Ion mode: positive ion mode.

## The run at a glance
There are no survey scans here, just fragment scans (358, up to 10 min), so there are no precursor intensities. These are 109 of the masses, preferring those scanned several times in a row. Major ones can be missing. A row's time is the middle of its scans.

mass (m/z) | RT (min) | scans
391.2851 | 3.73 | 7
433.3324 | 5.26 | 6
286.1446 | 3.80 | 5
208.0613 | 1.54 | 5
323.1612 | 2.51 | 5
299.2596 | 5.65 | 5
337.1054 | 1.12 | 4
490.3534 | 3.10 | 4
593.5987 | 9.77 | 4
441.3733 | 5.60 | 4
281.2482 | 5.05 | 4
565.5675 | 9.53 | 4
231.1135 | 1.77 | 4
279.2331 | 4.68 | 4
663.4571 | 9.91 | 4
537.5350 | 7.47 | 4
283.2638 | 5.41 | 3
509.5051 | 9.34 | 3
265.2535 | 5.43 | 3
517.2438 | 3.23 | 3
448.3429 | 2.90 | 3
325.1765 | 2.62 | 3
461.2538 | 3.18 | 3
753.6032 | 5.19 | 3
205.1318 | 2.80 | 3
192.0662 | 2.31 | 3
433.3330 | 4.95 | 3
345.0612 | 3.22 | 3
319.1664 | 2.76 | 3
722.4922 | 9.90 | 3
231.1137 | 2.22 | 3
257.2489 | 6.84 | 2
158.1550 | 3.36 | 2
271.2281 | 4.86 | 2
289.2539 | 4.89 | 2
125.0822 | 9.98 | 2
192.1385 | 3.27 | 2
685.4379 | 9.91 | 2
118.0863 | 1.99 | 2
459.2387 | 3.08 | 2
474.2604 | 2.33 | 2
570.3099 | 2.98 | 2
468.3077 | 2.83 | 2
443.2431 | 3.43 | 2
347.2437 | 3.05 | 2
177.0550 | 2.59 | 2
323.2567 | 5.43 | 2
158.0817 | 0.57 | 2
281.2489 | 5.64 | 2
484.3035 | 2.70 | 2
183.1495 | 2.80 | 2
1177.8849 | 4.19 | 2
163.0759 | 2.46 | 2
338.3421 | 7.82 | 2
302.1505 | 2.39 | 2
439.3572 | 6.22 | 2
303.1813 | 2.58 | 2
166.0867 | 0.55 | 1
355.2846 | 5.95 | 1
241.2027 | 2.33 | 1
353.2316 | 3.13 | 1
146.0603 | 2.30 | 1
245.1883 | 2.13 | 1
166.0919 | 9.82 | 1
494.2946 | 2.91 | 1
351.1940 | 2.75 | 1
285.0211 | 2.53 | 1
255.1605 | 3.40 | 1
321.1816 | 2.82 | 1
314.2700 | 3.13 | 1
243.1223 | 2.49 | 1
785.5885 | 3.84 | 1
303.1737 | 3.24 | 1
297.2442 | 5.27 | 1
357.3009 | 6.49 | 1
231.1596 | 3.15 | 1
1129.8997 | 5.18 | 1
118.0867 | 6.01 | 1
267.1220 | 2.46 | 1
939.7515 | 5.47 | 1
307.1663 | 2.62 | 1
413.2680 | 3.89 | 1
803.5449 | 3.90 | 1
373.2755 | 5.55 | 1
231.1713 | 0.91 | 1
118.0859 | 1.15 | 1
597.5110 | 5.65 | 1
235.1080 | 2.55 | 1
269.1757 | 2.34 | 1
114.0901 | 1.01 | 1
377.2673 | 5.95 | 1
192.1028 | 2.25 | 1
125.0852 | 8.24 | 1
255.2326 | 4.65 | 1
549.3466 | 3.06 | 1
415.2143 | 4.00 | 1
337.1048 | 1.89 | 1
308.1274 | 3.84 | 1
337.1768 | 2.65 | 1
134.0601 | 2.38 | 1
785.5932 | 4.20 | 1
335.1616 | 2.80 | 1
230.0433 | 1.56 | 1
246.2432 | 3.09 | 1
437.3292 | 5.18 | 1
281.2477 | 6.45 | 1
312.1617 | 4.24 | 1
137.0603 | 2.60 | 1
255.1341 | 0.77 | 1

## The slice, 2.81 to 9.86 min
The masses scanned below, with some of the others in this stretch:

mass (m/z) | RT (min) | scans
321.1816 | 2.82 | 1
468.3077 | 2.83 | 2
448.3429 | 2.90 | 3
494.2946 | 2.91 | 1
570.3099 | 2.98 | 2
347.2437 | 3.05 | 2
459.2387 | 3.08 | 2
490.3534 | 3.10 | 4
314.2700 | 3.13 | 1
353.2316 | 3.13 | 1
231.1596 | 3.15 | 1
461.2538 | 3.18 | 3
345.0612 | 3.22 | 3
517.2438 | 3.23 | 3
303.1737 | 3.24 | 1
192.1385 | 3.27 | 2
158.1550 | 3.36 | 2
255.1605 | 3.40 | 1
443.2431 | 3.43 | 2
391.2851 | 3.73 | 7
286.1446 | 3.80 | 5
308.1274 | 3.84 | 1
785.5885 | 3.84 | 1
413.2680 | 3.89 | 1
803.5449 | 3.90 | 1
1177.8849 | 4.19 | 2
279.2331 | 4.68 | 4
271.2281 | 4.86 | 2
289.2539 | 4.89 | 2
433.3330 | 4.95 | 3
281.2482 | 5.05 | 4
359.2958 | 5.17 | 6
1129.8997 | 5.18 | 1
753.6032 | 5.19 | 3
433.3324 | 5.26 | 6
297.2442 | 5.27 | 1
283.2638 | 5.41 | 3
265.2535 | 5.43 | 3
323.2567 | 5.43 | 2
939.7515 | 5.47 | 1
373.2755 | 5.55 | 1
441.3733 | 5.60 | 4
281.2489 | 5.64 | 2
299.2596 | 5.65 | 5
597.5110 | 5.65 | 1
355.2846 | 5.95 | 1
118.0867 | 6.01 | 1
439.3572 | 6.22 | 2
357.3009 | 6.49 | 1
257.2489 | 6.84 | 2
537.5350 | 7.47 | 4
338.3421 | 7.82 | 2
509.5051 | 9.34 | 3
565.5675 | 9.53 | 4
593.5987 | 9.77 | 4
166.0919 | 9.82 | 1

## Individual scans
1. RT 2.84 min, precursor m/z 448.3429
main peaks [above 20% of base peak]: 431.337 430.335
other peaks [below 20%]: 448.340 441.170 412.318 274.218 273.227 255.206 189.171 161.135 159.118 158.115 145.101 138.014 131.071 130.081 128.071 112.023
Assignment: The ion is C27H46NO4+. A better scan would help confirm this.

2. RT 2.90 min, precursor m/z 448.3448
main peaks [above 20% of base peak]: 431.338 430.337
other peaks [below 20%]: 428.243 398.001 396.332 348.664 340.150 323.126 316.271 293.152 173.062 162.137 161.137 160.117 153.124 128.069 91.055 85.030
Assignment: The ion is C27H46NO4+. A better scan would help confirm this.

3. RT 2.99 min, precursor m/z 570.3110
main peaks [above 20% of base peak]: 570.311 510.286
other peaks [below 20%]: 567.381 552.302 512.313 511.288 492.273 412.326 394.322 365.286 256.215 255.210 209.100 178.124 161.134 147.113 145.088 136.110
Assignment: Tentative composition C29H48NO8S+. A better scan would help confirm this.
Assigned peaks:
- m/z 145.088 C10H11N+•
- m/z 209.100 C12H17OS+
- m/z 255.210 C19H27+
- m/z 365.286 C23H41OS+
- m/z 394.322 C28H42O+•
- m/z 510.286 C27H44NO6S+ loss of C2H4O2
- m/z 512.313 C28H48O6S+•
- m/z 552.302 C29H46NO7S+ loss of H2O
- m/z 570.311 C29H48NO8S+ (precursor)

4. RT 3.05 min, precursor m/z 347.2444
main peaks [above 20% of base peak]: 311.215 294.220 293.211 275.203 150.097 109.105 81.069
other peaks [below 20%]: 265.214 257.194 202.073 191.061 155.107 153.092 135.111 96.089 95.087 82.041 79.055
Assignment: The ion is C18H35O6+. A better scan would help confirm this.

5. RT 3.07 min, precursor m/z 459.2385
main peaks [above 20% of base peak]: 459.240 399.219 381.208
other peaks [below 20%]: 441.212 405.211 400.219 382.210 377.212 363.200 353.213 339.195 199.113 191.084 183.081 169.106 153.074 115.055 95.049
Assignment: Tentative composition C26H35O7+. A better scan would help confirm this.

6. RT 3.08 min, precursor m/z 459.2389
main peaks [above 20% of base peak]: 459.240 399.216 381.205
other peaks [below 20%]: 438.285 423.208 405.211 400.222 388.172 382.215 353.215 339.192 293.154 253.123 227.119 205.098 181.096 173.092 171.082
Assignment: Tentative composition C26H35O7+.
Assigned peaks:
- m/z 253.123 C17H17O2+
- m/z 293.154 C20H21O2+
- m/z 381.205 C24H29O4+ loss of C2H6O3
- m/z 382.215 C24H30O4+•
- m/z 399.216 C24H31O5+ loss of C2H4O2
- m/z 400.222 C24H32O5+•
- m/z 459.240 C26H35O7+ (precursor)

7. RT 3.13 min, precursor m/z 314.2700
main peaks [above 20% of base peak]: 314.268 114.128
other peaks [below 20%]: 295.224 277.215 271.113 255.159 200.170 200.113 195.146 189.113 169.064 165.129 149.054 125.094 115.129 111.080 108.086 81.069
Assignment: Ion C18H36NO3+, likely [M+H]+ of C18H35NO3; structure open.
Assigned peaks:
- m/z 81.069 C6H9+
- m/z 111.080 C7H11O+
- m/z 114.128 C7H16N+
- m/z 314.268 C18H36NO3+ (precursor)

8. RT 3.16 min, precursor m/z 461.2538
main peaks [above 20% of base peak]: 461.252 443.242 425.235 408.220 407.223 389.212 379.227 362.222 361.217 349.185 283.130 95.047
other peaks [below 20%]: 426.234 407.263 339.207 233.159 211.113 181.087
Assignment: Tentative composition C26H37O7+.

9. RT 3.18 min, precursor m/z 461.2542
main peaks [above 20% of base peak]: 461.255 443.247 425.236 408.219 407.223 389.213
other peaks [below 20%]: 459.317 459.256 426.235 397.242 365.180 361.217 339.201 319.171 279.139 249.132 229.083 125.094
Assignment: Tentative composition C26H37O7+. A better scan would help confirm this.

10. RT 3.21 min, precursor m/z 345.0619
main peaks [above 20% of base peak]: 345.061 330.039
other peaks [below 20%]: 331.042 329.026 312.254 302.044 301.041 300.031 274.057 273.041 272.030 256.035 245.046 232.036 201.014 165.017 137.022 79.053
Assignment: The ion is C17H13O8+. A better scan would help confirm this.

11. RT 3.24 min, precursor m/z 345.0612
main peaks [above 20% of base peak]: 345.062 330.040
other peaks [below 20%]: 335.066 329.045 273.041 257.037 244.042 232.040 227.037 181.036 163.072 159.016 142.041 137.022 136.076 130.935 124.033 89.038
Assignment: The ion is C17H13O8+. A better scan would help confirm this.

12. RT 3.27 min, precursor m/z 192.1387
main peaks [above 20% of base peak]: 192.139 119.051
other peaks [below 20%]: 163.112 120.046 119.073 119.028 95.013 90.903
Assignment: Tentative composition C12H18NO+.

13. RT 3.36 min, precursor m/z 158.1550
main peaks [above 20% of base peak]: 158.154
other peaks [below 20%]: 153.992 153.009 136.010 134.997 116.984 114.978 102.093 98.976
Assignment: Tentative composition C9H20NO+. A better scan would help confirm this.

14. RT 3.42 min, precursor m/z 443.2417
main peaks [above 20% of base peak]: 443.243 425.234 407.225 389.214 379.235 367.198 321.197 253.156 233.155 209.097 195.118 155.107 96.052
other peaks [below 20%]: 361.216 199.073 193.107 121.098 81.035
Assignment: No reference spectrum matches. No confident formula. Fragments with one fitting formula: 155.107 C9H15O2+.

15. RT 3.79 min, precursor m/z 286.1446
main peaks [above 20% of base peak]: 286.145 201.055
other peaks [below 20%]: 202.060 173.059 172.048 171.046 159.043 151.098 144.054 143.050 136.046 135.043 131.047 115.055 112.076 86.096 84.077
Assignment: C17H19NO3, seen as [M+H]+. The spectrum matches Piperine, O=C(C=CC=Cc1ccc2c(c1)OCO2)N1CCCCC1 (MSI level 2). (Alkaloids and derivatives).
Assigned peaks:
- m/z 86.096 C5H12N+ (piece *N1CCCCC1)
- m/z 112.076 C6H10NO+ (piece *C(=O)N1CCCCC1)
- m/z 115.055 C9H7+
- m/z 135.043 C8H7O2+
- m/z 143.050 C10H7O+
- m/z 159.043 C10H7O2+
- m/z 173.059 C11H9O2+ (piece *C=CC=Cc1ccc2c(c1)OCO2)
- m/z 201.055 C12H9O3+ (piece *C(=O)C=CC=Cc1ccc2c(c1)OCO2)
- m/z 286.145 C17H20NO3+ (precursor)

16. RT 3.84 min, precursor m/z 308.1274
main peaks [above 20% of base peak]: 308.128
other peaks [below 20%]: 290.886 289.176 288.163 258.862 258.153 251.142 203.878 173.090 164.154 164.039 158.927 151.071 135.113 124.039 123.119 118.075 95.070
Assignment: Comes out with scan 15, and the two masses fit one molecule, C17H19NO3, as [M+H]+ there and [M+Na]+ here. The ion is then C17H19NNaO3+.

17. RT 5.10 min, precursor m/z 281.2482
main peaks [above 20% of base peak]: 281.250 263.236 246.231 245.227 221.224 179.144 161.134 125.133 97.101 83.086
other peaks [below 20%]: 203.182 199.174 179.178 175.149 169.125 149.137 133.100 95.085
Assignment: The ion is C18H33O2+.
Assigned peaks:
- m/z 83.086 C6H11+
- m/z 95.085 C7H11+
- m/z 97.101 C7H13+
- m/z 125.133 C9H17+
- m/z 179.144 C12H19O+
- m/z 245.227 C18H29+ loss of 2 H2O
- m/z 263.236 C18H31O+ loss of H2O
- m/z 281.250 C18H33O2+ (precursor)

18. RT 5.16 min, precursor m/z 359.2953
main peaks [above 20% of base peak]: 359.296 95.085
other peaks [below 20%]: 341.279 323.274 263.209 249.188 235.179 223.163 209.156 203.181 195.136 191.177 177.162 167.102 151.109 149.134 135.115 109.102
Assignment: The ion is C24H39O2+. A better scan would help confirm this.

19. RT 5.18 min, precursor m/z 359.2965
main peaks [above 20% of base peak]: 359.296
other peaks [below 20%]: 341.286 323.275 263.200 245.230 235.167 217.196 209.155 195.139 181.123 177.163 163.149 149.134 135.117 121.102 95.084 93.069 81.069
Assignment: The ion is C24H39O2+. A better scan would help confirm this.

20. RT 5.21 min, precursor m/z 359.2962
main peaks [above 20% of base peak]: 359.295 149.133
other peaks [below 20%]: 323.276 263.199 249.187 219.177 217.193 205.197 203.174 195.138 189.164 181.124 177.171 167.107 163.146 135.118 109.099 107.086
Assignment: Tentative composition C24H39O2+.

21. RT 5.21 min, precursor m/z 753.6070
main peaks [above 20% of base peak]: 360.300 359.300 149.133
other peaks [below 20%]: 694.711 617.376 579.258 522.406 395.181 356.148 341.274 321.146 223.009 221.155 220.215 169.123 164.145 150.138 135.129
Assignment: Tentative composition C48H81O6+. A better scan would help confirm this. Much of the strong signal is not assigned to this ion.

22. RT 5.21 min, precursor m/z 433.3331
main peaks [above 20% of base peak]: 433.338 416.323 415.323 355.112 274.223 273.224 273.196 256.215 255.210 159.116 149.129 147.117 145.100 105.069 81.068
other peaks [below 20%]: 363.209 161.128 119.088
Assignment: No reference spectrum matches. No confident formula. Mass differences fit H2O to 415.323. Fragments with one fitting formula: 159.116 C12H15+, 147.117 C11H15+, 105.069 C8H9+.

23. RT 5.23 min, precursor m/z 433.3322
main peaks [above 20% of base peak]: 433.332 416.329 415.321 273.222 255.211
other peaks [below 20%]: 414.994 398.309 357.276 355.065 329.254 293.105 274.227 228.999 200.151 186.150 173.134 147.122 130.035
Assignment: Ion C27H45O4+, likely [M+H]+ of C27H44O4; structure open.
Ranked candidates for C27H44O4 [M+H]+:
- Barbourgenin, CC1C2C(CC3C4CCC5CC(O)CCC5(C)C4CCC32C)OC12CCC(CO)CO2: 0.09
- CC1C2C(CC3C4CCC5CC(O)CCC5(C)C4CCC32C)OC12CCC(C)(O)CO2: 0.06
- CC1COC(C2(O)OC3CC4C5CCC6CC(O)CCC6(C)C5CCC4(C)C3C2C)C1: 0.05
- CC1COC2(OC3CC4C5CCC6CC(O)CCC6(C)C5CCC4(C)C3C2C)C(O)C1: 0.05
- none of these: 0.75
Assigned peaks:
- m/z 255.211 C19H27+
- m/z 273.222 C19H29O+
- m/z 415.321 C27H43O3+ loss of H2O
- m/z 416.329 C27H44O3+•
- m/z 433.332 C27H45O4+ (precursor)

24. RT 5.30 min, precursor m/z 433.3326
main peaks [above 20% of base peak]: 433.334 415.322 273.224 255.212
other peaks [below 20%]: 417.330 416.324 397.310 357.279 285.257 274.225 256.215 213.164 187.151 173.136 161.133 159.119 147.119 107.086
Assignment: Ion C27H45O4+, likely [M+H]+ of C27H44O4; structure open. A better scan would help confirm this.
Ranked candidates for C27H44O4 [M+H]+:
- CC1COC(C2(O)OC3CC4C5CCC6CC(O)CCC6(C)C5CCC4(C)C3C2C)C1: 0.09
- Barbourgenin, CC1C2C(CC3C4CCC5CC(O)CCC5(C)C4CCC32C)OC12CCC(CO)CO2: 0.05
- CC1COC2(OC3CC4C5CCC6CC(O)CCC6(C)C5CCC4(C)C3C2C)C(O)C1: 0.03
- none of these: 0.83
Assigned peaks:
- m/z 107.086 C8H11+
- m/z 161.133 C12H17+
- m/z 213.164 C16H21+
- m/z 255.212 C19H27+
- m/z 285.257 C21H33+
- m/z 357.279 C24H37O2+ loss of C3H8O2
- m/z 397.310 C27H41O2+ loss of 2 H2O
- m/z 415.322 C27H43O3+ loss of H2O
- m/z 433.334 C27H45O4+ (precursor)

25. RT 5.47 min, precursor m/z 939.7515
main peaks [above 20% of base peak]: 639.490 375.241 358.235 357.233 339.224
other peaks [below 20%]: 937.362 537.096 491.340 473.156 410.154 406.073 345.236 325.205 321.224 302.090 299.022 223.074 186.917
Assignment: A weak lead: PC 46:4, C54H100NO8P, [M+NH4]+.

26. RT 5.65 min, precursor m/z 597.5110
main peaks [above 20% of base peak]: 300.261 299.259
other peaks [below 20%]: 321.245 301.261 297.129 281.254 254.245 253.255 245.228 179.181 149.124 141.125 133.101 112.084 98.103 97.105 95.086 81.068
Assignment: Tentative composition C36H69O6+. A better scan would help confirm this.
Assigned peaks:
- m/z 95.086 C7H11+
- m/z 133.101 C10H13+
- m/z 299.259 C18H35O3+

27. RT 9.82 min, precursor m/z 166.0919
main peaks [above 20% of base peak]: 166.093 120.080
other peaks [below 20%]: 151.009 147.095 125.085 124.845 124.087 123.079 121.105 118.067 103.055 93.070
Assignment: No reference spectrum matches. No confident formula.

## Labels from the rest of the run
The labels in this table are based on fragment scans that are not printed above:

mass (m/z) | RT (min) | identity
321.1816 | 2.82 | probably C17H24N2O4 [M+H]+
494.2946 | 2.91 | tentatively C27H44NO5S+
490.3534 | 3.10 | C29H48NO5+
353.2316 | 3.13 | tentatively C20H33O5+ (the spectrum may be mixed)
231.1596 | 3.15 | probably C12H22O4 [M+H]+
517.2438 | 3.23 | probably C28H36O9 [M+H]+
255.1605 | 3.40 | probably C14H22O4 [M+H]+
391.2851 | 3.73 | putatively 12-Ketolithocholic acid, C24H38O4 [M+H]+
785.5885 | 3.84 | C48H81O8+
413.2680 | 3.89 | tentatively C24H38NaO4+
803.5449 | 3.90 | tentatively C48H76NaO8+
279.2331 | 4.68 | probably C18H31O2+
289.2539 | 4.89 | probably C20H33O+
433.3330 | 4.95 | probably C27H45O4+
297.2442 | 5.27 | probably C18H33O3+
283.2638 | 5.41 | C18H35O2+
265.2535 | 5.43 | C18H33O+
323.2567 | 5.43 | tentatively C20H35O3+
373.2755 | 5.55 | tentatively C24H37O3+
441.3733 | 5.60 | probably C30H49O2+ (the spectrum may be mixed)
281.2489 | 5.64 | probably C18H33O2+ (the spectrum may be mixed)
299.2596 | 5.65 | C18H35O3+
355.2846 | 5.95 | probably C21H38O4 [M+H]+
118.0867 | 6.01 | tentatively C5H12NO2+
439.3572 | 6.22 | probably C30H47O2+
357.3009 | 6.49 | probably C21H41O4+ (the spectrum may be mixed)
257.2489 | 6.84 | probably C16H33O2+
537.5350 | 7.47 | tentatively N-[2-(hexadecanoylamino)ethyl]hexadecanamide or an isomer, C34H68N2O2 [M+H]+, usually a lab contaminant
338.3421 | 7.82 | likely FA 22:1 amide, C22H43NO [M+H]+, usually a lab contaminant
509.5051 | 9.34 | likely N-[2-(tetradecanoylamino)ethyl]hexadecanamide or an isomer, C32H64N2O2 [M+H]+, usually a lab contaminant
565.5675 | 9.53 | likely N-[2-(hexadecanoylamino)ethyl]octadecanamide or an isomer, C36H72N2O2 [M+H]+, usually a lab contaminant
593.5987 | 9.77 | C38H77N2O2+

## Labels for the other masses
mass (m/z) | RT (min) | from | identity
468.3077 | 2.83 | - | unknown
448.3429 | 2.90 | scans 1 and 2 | probably C27H46NO4+
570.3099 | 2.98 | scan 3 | tentatively C29H48NO8S+
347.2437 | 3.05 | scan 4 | probably C18H35O6+
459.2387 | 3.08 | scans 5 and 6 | tentatively C26H35O7+
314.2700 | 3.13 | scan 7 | probably C18H35NO3 [M+H]+
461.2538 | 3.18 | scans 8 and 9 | tentatively C26H37O7+
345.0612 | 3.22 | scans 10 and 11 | probably C17H13O8+
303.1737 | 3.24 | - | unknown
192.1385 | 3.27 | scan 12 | tentatively C12H18NO+
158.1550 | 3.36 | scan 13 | tentatively C9H20NO+
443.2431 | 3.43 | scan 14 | unknown
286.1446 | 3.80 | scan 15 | putatively Piperine, C17H19NO3 [M+H]+
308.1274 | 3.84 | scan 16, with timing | probably [M+Na]+ of the molecule that gives 286.1446 (putatively Piperine)
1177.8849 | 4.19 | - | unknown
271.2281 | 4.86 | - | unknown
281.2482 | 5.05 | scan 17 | C18H33O2+
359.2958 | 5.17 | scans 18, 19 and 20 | probably C24H39O2+
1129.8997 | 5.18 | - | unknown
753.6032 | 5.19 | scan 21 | tentatively C48H81O6+ (the spectrum may be mixed)
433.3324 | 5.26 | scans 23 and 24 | probably C27H44O4 [M+H]+
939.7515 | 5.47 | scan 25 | tentatively PC 46:4, C54H100NO8P [M+NH4]+
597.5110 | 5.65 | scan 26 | tentatively C36H69O6+
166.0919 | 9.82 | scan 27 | unknown

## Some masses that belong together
- At 3.80 min, 2 masses probably come from one molecule, putatively Piperine (C17H19NO3): 286.1446 [M+H]+ and 308.1274 [M+Na]+.